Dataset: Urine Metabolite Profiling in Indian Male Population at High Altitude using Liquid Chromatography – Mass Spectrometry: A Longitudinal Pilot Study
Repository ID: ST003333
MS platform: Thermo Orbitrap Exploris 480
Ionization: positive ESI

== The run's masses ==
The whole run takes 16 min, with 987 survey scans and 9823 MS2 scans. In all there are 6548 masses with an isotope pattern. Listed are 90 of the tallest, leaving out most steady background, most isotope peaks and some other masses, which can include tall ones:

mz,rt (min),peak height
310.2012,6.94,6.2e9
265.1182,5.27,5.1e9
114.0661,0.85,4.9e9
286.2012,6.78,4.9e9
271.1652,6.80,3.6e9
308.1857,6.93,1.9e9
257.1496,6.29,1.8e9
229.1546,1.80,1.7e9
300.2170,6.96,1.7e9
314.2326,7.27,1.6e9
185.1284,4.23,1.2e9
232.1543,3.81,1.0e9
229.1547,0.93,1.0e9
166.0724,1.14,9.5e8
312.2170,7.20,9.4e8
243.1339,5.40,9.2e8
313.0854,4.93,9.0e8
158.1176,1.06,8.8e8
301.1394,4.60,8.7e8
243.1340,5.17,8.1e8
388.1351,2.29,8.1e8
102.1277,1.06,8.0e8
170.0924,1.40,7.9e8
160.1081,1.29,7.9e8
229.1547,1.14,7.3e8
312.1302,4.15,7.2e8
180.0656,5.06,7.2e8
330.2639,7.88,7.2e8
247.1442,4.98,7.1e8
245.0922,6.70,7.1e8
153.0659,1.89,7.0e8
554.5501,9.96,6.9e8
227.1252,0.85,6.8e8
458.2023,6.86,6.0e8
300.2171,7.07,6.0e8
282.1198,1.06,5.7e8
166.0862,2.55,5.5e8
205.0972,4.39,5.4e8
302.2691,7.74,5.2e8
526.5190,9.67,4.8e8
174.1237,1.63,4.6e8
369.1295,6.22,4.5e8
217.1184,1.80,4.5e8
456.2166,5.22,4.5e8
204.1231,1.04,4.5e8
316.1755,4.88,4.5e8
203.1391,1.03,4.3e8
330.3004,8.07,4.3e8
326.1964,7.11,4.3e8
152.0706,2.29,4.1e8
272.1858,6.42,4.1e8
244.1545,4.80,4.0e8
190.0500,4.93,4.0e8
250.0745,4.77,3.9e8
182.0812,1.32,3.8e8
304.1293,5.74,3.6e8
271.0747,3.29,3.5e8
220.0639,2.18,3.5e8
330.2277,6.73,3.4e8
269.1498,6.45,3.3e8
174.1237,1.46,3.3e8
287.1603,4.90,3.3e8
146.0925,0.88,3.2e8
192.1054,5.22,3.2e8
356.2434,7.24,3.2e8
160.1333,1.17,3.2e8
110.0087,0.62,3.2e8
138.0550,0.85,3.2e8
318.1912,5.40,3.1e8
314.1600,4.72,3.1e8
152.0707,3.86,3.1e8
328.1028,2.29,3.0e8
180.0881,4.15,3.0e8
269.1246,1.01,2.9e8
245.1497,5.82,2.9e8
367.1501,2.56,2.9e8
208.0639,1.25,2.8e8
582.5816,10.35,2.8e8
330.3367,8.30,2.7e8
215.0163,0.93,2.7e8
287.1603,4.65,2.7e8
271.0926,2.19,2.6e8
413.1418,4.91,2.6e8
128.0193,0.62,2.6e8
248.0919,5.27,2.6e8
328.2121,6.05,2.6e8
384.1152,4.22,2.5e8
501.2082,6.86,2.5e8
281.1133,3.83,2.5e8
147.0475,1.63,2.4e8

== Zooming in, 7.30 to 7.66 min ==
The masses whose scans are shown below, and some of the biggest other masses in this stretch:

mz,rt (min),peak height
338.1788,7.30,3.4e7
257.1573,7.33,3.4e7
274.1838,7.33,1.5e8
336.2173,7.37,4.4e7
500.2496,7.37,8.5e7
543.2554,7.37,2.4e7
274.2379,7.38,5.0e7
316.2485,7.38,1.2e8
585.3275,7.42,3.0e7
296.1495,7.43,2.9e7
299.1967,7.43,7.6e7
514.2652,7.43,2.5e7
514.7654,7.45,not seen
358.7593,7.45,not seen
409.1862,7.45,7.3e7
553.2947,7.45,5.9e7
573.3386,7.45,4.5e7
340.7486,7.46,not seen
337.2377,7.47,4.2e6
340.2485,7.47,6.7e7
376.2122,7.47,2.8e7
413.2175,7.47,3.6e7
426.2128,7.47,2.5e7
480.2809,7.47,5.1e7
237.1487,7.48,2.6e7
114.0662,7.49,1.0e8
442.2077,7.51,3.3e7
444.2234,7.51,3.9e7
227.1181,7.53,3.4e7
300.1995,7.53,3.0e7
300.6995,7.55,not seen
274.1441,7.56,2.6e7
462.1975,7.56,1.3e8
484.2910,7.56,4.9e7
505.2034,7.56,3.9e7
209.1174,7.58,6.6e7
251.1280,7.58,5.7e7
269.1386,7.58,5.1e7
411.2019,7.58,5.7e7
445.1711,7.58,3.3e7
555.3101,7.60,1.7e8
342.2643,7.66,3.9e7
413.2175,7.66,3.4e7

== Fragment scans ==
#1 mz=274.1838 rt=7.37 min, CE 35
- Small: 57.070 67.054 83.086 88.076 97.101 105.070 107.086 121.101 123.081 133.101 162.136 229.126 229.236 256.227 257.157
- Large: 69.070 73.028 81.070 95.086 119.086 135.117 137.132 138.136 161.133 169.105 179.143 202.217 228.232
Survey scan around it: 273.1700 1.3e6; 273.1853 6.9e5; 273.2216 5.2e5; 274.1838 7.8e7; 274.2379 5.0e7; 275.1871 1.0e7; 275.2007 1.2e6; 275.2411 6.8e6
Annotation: Ion formula probably C14H28NO2S+. Estimated probability 0.78.
Assigned peaks: 57.070 C4H9+; 67.054 C5H7+; 69.070 C5H9+; 73.028 C3H5O2+; 81.070 C6H9+; 83.086 C6H11+; 88.076 C4H10NO+; 95.086 C7H11+; 97.101 C7H13+; 105.070 C8H9+; 107.086 C8H11+; 119.086 C9H11+; 121.101 C9H13+; 123.081 C8H11O+; 133.101 C10H13+; 135.117 C10H15+; 137.132 C10H17+; 161.133 C12H17+; 169.105 C10H17S+; 179.143 C12H19O+; 202.217 C12H28NO+; 229.126 C12H21O2S+; 257.157 C14H25O2S+

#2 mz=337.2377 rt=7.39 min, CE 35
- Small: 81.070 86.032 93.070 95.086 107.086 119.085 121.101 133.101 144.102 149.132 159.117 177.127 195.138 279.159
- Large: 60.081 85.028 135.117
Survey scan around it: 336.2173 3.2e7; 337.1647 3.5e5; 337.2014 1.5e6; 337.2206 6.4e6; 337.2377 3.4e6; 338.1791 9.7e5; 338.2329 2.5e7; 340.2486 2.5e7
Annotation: Ion formula probably C20H33O4+. The call may need more than this one scan. Estimated probability 0.81. The spectrum may be mixed.
Assigned peaks: 81.070 C6H9+; 85.028 C4H5O2+; 93.070 C7H9+; 95.086 C7H11+; 121.101 C9H13+; 135.117 C10H15+; 149.132 C11H17+; 159.117 C12H15+; 177.127 C12H17O+; 195.138 C12H19O2+; 279.159 C16H23O4+

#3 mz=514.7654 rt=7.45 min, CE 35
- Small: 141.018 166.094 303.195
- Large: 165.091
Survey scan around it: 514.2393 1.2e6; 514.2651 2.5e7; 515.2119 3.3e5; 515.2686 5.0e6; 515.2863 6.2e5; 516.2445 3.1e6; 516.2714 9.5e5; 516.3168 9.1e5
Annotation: Fragments with one fitting formula: 165.091 C10H13O2+, 141.018 C6H5O4+.

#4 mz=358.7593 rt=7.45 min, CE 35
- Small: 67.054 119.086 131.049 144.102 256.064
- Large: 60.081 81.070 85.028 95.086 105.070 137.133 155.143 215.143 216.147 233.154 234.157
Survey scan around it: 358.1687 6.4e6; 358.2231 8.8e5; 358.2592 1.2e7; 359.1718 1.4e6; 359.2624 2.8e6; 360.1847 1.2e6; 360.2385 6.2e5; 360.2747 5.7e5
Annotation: Fragments with one fitting formula: 155.143 C10H19O+, 137.133 C10H17+, 105.070 C8H9+, 95.086 C7H11+, 85.028 C4H5O2+, 81.070 C6H9+, 67.054 C5H7+, 60.081 C3H10N+. Possible markers: 85.028 (the acylcarnitine marker).

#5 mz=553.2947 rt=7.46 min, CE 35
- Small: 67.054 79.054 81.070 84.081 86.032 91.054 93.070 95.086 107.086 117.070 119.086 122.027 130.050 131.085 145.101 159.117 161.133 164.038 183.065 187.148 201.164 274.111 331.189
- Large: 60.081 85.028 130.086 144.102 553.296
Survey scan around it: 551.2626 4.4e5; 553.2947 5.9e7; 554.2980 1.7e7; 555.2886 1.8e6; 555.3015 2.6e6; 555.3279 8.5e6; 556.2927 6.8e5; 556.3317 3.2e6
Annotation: Tentative formulas, best first: C28H45N2O7S+, score 0.82. Under C28H45N2O7S+: fragments: 274.111 C12H20NO4S+, 201.164 C15H21+, 187.148 C14H19+, 183.065 C9H11O4+, 145.101 C11H13+, 144.102 C7H14NO2+, 131.085 C10H11+, 130.086 C6H12NO2+, 130.050 C5H8NO3+, 122.027 C3H8NO2S+, 119.086 C9H11+, 117.070 C9H9+, 107.086 C8H11+, 95.086 C7H11+, 93.070 C7H9+, 91.054 C7H7+, 85.028 C4H5O2+, 84.081 C5H10N+, 81.070 C6H9+, 79.054 C6H7+, 67.054 C5H7+, 60.081 C3H10N+.

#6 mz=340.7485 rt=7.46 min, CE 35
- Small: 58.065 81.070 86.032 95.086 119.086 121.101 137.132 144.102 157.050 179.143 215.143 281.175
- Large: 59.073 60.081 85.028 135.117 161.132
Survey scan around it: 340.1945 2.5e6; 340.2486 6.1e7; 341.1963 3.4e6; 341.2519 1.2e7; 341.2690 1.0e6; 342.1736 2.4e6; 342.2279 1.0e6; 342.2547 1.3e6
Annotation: Fragments with one fitting formula: 135.117 C10H15+, 119.086 C9H11+, 95.086 C7H11+, 85.028 C4H5O2+, 81.070 C6H9+, 60.081 C3H10N+, 58.065 C3H8N+. Possible markers: 85.028 (the acylcarnitine marker).

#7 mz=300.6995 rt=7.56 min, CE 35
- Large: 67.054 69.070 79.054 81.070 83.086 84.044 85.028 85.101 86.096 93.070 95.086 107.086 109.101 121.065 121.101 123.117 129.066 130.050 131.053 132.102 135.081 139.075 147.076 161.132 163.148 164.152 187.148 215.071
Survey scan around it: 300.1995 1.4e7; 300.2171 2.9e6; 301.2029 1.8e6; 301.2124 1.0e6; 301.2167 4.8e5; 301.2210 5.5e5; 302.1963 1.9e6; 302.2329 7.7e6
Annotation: Fragments with one fitting formula: 95.086 C7H11+, 93.070 C7H9+, 86.096 C5H12N+, 85.101 C6H13+, 85.028 C4H5O2+, 84.044 C4H6NO+, 83.086 C6H11+, 81.070 C6H9+, 79.054 C6H7+, 69.070 C5H9+, 67.054 C5H7+. Possible markers: 86.096 (leucine or isoleucine immonium).

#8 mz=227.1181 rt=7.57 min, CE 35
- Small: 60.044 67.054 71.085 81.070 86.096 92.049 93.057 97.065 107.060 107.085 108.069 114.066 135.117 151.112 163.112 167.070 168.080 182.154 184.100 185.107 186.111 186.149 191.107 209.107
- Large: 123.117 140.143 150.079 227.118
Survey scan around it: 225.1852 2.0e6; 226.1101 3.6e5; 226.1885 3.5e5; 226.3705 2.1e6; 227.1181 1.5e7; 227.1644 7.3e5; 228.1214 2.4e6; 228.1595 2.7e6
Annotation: The ion is C14H15N2O+.

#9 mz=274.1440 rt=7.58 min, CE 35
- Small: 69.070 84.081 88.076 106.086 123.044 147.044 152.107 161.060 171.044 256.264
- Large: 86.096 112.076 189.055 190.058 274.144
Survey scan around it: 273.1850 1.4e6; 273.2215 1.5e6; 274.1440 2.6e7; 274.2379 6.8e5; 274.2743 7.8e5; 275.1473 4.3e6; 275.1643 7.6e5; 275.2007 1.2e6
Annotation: [M+H]+ of C16H19NO3; best candidate, uncertain: O=C(C=CC=Cc1ccc(O)c(O)c1)N1CCCCC1. Estimated probability 0.65.
Ranked candidates for C16H19NO3 [M+H]+: 65% O=C(C=CC=Cc1ccc(O)c(O)c1)N1CCCCC1; 35% none of these
Assigned peaks: 69.070 C5H9+; 86.096 C5H12N+; 106.086 C4H12NO2+; 112.076 C6H10NO+; 123.044 C7H7O2+; 147.044 C9H7O2+; 152.107 C9H14NO+; 161.060 C10H9O2+; 189.055 C11H9O3+; 274.144 precursor

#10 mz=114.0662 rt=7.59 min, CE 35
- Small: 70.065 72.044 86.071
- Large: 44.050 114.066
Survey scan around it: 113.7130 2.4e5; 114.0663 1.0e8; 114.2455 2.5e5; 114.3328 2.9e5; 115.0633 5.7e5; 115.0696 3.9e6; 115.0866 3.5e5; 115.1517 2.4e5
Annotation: C4H8N3O+; most likely C4H7N3O as [M+H]+. No structure assigned. Estimated probability 0.89.
Ranked candidates for C4H7N3O [M+H]+: 32% Creatinine, Cn1cc(O)nc1N; 68% none of these
Assigned peaks: 44.050 C2H6N+; 72.044 C3H6NO+; 86.071 C3H8N3+; 114.066 precursor

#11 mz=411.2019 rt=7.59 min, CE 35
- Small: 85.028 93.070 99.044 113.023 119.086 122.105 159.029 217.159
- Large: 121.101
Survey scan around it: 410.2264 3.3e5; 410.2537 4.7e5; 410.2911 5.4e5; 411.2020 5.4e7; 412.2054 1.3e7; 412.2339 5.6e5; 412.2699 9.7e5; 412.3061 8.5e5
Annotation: Ion formula probably C21H31O8+. Estimated probability 0.83.
Assigned peaks: 85.028 C4H5O2+; 99.044 C5H7O2+; 113.023 C5H5O3+; 121.101 C9H13+

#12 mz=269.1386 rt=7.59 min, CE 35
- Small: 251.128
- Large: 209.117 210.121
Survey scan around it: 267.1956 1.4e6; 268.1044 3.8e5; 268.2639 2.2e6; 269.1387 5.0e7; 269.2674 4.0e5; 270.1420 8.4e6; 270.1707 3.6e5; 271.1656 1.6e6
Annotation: [M+H]+ of C14H20O5; best candidate, uncertain: CCCCCc1oc(CCC(=O)O)c(C(=O)O)c1C. Estimated probability 0.62.
Ranked candidates for C14H20O5 [M+H]+: 62% CCCCCc1oc(CCC(=O)O)c(C(=O)O)c1C; 38% none of these
Assigned peaks: 209.117 C12H17O3+

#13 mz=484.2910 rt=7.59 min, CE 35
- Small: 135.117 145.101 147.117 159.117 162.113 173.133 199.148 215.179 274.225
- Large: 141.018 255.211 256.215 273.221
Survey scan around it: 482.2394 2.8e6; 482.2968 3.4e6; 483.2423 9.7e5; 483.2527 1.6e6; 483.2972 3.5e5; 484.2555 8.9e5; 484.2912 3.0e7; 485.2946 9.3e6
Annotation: Likely Androsterone glucuronide, CC12CCC3C(CCC4CC(OC5OC(C(=O)O)C(O)C(O)C5O)CCC43C)C1CCC2=O or a close isomer (C25H38O8, [M+NH4]+). Estimated probability 0.75. Likely class: Steroids and steroid derivatives.
Assigned peaks: 135.117 C10H15+; 141.018 C6H5O4+; 145.101 C11H13+; 147.117 C11H15+; 159.117 C12H15+; 162.113 C7H16NO3+; 173.133 C13H17+; 199.148 C15H19+; 215.179 C16H23+; 255.211 C19H27+; 273.221 C19H29O+

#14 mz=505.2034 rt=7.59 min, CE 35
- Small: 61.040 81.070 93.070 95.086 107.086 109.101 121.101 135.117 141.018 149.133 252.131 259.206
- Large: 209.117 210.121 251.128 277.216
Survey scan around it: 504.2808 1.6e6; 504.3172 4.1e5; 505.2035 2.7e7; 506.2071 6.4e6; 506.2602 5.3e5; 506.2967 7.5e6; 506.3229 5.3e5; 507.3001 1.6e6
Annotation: Tentative formulas, best first: C21H33N2O12+, score 0.89. Under C21H33N2O12+: peaks explained: 277.216 C18H29O2+, 251.128 C14H19O4+, 209.117 C12H17O3+, 121.101 C9H13+, 109.101 C8H13+, 95.086 C7H11+, 81.070 C6H9+.

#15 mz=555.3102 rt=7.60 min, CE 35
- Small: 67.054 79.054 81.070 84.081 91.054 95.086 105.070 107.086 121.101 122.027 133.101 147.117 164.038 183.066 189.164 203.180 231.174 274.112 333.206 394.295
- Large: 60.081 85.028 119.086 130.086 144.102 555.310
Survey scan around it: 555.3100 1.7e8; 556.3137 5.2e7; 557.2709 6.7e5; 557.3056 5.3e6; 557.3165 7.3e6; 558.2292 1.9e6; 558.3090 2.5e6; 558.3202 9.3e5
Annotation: Tentative formulas, best first: C28H47N2O7S+, score 0.83. Under C28H47N2O7S+: fragments: 394.295 C23H40NO4+, 333.206 C20H29O4+, 274.112 C12H20NO4S+, 203.180 C15H23+, 189.164 C14H21+, 183.066 C9H11O4+, 164.038 C5H10NO3S+, 147.117 C11H15+, 144.102 C7H14NO2+, 133.101 C10H13+, 130.086 C6H12NO2+, 122.027 C3H8NO2S+, 121.101 C9H13+, 119.086 C9H11+, 105.070 C8H9+, 95.086 C7H11+, 91.054 C7H7+, 85.028 C4H5O2+, 81.070 C6H9+, 67.054 C5H7+, 60.081 C3H10N+.

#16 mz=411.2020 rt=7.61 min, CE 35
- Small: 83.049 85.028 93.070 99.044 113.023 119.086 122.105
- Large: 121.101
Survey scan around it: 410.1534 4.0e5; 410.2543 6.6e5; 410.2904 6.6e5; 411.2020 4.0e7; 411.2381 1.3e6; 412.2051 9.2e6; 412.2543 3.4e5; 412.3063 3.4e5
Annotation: Ion formula probably C21H31O8+. Estimated probability 0.83.
Assigned peaks: 93.070 C7H9+; 99.044 C5H7O2+; 113.023 C5H5O3+; 119.086 C9H11+; 121.101 C9H13+

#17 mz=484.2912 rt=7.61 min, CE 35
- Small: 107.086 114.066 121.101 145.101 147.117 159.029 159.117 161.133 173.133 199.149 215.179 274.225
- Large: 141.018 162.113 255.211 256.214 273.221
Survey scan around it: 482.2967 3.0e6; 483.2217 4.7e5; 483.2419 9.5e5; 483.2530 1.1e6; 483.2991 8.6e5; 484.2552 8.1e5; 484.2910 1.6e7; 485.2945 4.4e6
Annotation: Likely Androsterone glucuronide, CC12CCC3C(CCC4CC(OC5OC(C(=O)O)C(O)C(O)C5O)CCC43C)C1CCC2=O or a close isomer (C25H38O8, [M+NH4]+). Estimated probability 0.73.
Assigned peaks: 141.018 C6H5O4+; 145.101 C11H13+; 147.117 C11H15+; 162.113 C7H16NO3+; 173.133 C13H17+; 199.149 C15H19+; 215.179 C16H23+; 255.211 C19H27+; 273.221 C19H29O+

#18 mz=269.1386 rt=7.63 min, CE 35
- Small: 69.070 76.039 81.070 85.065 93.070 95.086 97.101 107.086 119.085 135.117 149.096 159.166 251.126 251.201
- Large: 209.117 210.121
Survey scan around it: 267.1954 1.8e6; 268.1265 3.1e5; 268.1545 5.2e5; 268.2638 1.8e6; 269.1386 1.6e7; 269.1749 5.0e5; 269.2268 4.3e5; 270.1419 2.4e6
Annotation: C14H21O5+; most likely C14H20O5 as [M+H]+. No structure assigned. Estimated probability 0.89.
Ranked candidates for C14H20O5 [M+H]+: 45% 3,4-dimethyl-5-carboxyethyl-2-furanpentanoic acid, Cc1c(CCCCC(=O)O)oc(CCC(=O)O)c1C; 21% CCCCCc1oc(CCC(=O)O)c(C(=O)O)c1C; 4% 2-[3-(carboxymethyl)-5-hydroxy-1-adamantyl]acetic acid, O=C(O)CC12CC3CC(O)(C1)CC(CC(=O)O)(C3)C2; 3% CC1CCC2CC(=O)OC3OC4(C)CCC1C23OO4; 27% none of these
Assigned peaks: 81.070 C6H9+; 93.070 C7H9+; 95.086 C7H11+; 107.086 C8H11+; 135.117 C10H15+; 209.117 C12H17O3+

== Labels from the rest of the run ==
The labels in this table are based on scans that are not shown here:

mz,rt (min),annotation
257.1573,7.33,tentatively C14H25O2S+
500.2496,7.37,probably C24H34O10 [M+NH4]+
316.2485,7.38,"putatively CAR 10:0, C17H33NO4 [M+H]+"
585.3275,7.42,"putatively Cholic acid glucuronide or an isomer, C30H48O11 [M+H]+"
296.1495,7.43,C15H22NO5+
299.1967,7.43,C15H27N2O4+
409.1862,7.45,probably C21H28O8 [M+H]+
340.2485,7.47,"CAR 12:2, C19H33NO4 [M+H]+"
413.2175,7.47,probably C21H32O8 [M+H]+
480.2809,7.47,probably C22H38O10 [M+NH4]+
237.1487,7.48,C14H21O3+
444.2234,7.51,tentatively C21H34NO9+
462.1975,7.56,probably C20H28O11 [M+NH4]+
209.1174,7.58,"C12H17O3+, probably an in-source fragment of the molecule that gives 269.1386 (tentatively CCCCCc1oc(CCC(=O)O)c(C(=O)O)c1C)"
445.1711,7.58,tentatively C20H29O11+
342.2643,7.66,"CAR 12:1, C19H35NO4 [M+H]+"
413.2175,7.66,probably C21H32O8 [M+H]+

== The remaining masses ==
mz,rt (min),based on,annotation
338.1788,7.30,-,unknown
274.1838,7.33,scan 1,tentatively C14H28NO2S+
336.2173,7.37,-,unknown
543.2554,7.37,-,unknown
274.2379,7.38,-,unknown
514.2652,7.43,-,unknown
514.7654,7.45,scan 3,unknown
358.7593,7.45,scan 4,unknown
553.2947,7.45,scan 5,unknown
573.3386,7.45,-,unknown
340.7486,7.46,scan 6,unknown
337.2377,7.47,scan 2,tentatively C20H33O4+ (the spectrum may be mixed)
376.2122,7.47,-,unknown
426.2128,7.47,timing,probably [M+NH4]+ of the molecule that gives 409.1862 (C21H28O8)
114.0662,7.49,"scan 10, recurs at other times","probably C4H7N3O [M+H]+ (perhaps background, or a peak's tail)"
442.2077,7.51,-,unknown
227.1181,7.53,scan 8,probably C14H15N2O+
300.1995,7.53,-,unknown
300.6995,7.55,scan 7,unknown
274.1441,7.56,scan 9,"tentatively O=C(C=CC=Cc1ccc(O)c(O)c1)N1CCCCC1, C16H19NO3 [M+H]+"
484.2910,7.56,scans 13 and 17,"likely Androsterone glucuronide or an isomer, C25H38O8 [M+NH4]+"
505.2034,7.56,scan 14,unknown
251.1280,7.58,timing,probably [M+H-H2O]+ of the molecule that gives 269.1386 (tentatively CCCCCc1oc(CCC(=O)O)c(C(=O)O)c1C)
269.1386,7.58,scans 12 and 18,"tentatively CCCCCc1oc(CCC(=O)O)c(C(=O)O)c1C, C14H20O5 [M+H]+"
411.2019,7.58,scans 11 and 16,tentatively C21H31O8+
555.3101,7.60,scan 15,unknown

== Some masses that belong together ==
- At 7.45 min, 2 masses probably come from one molecule, C21H28O8: 409.1862 [M+H]+ and 426.2128 [M+NH4]+.
- At 7.58 min, 3 masses probably come from one molecule, tentatively CCCCCc1oc(CCC(=O)O)c(C(=O)O)c1C (C14H20O5): 269.1386 [M+H]+, 251.1280 [M+H-H2O]+ and 209.1174 fragment.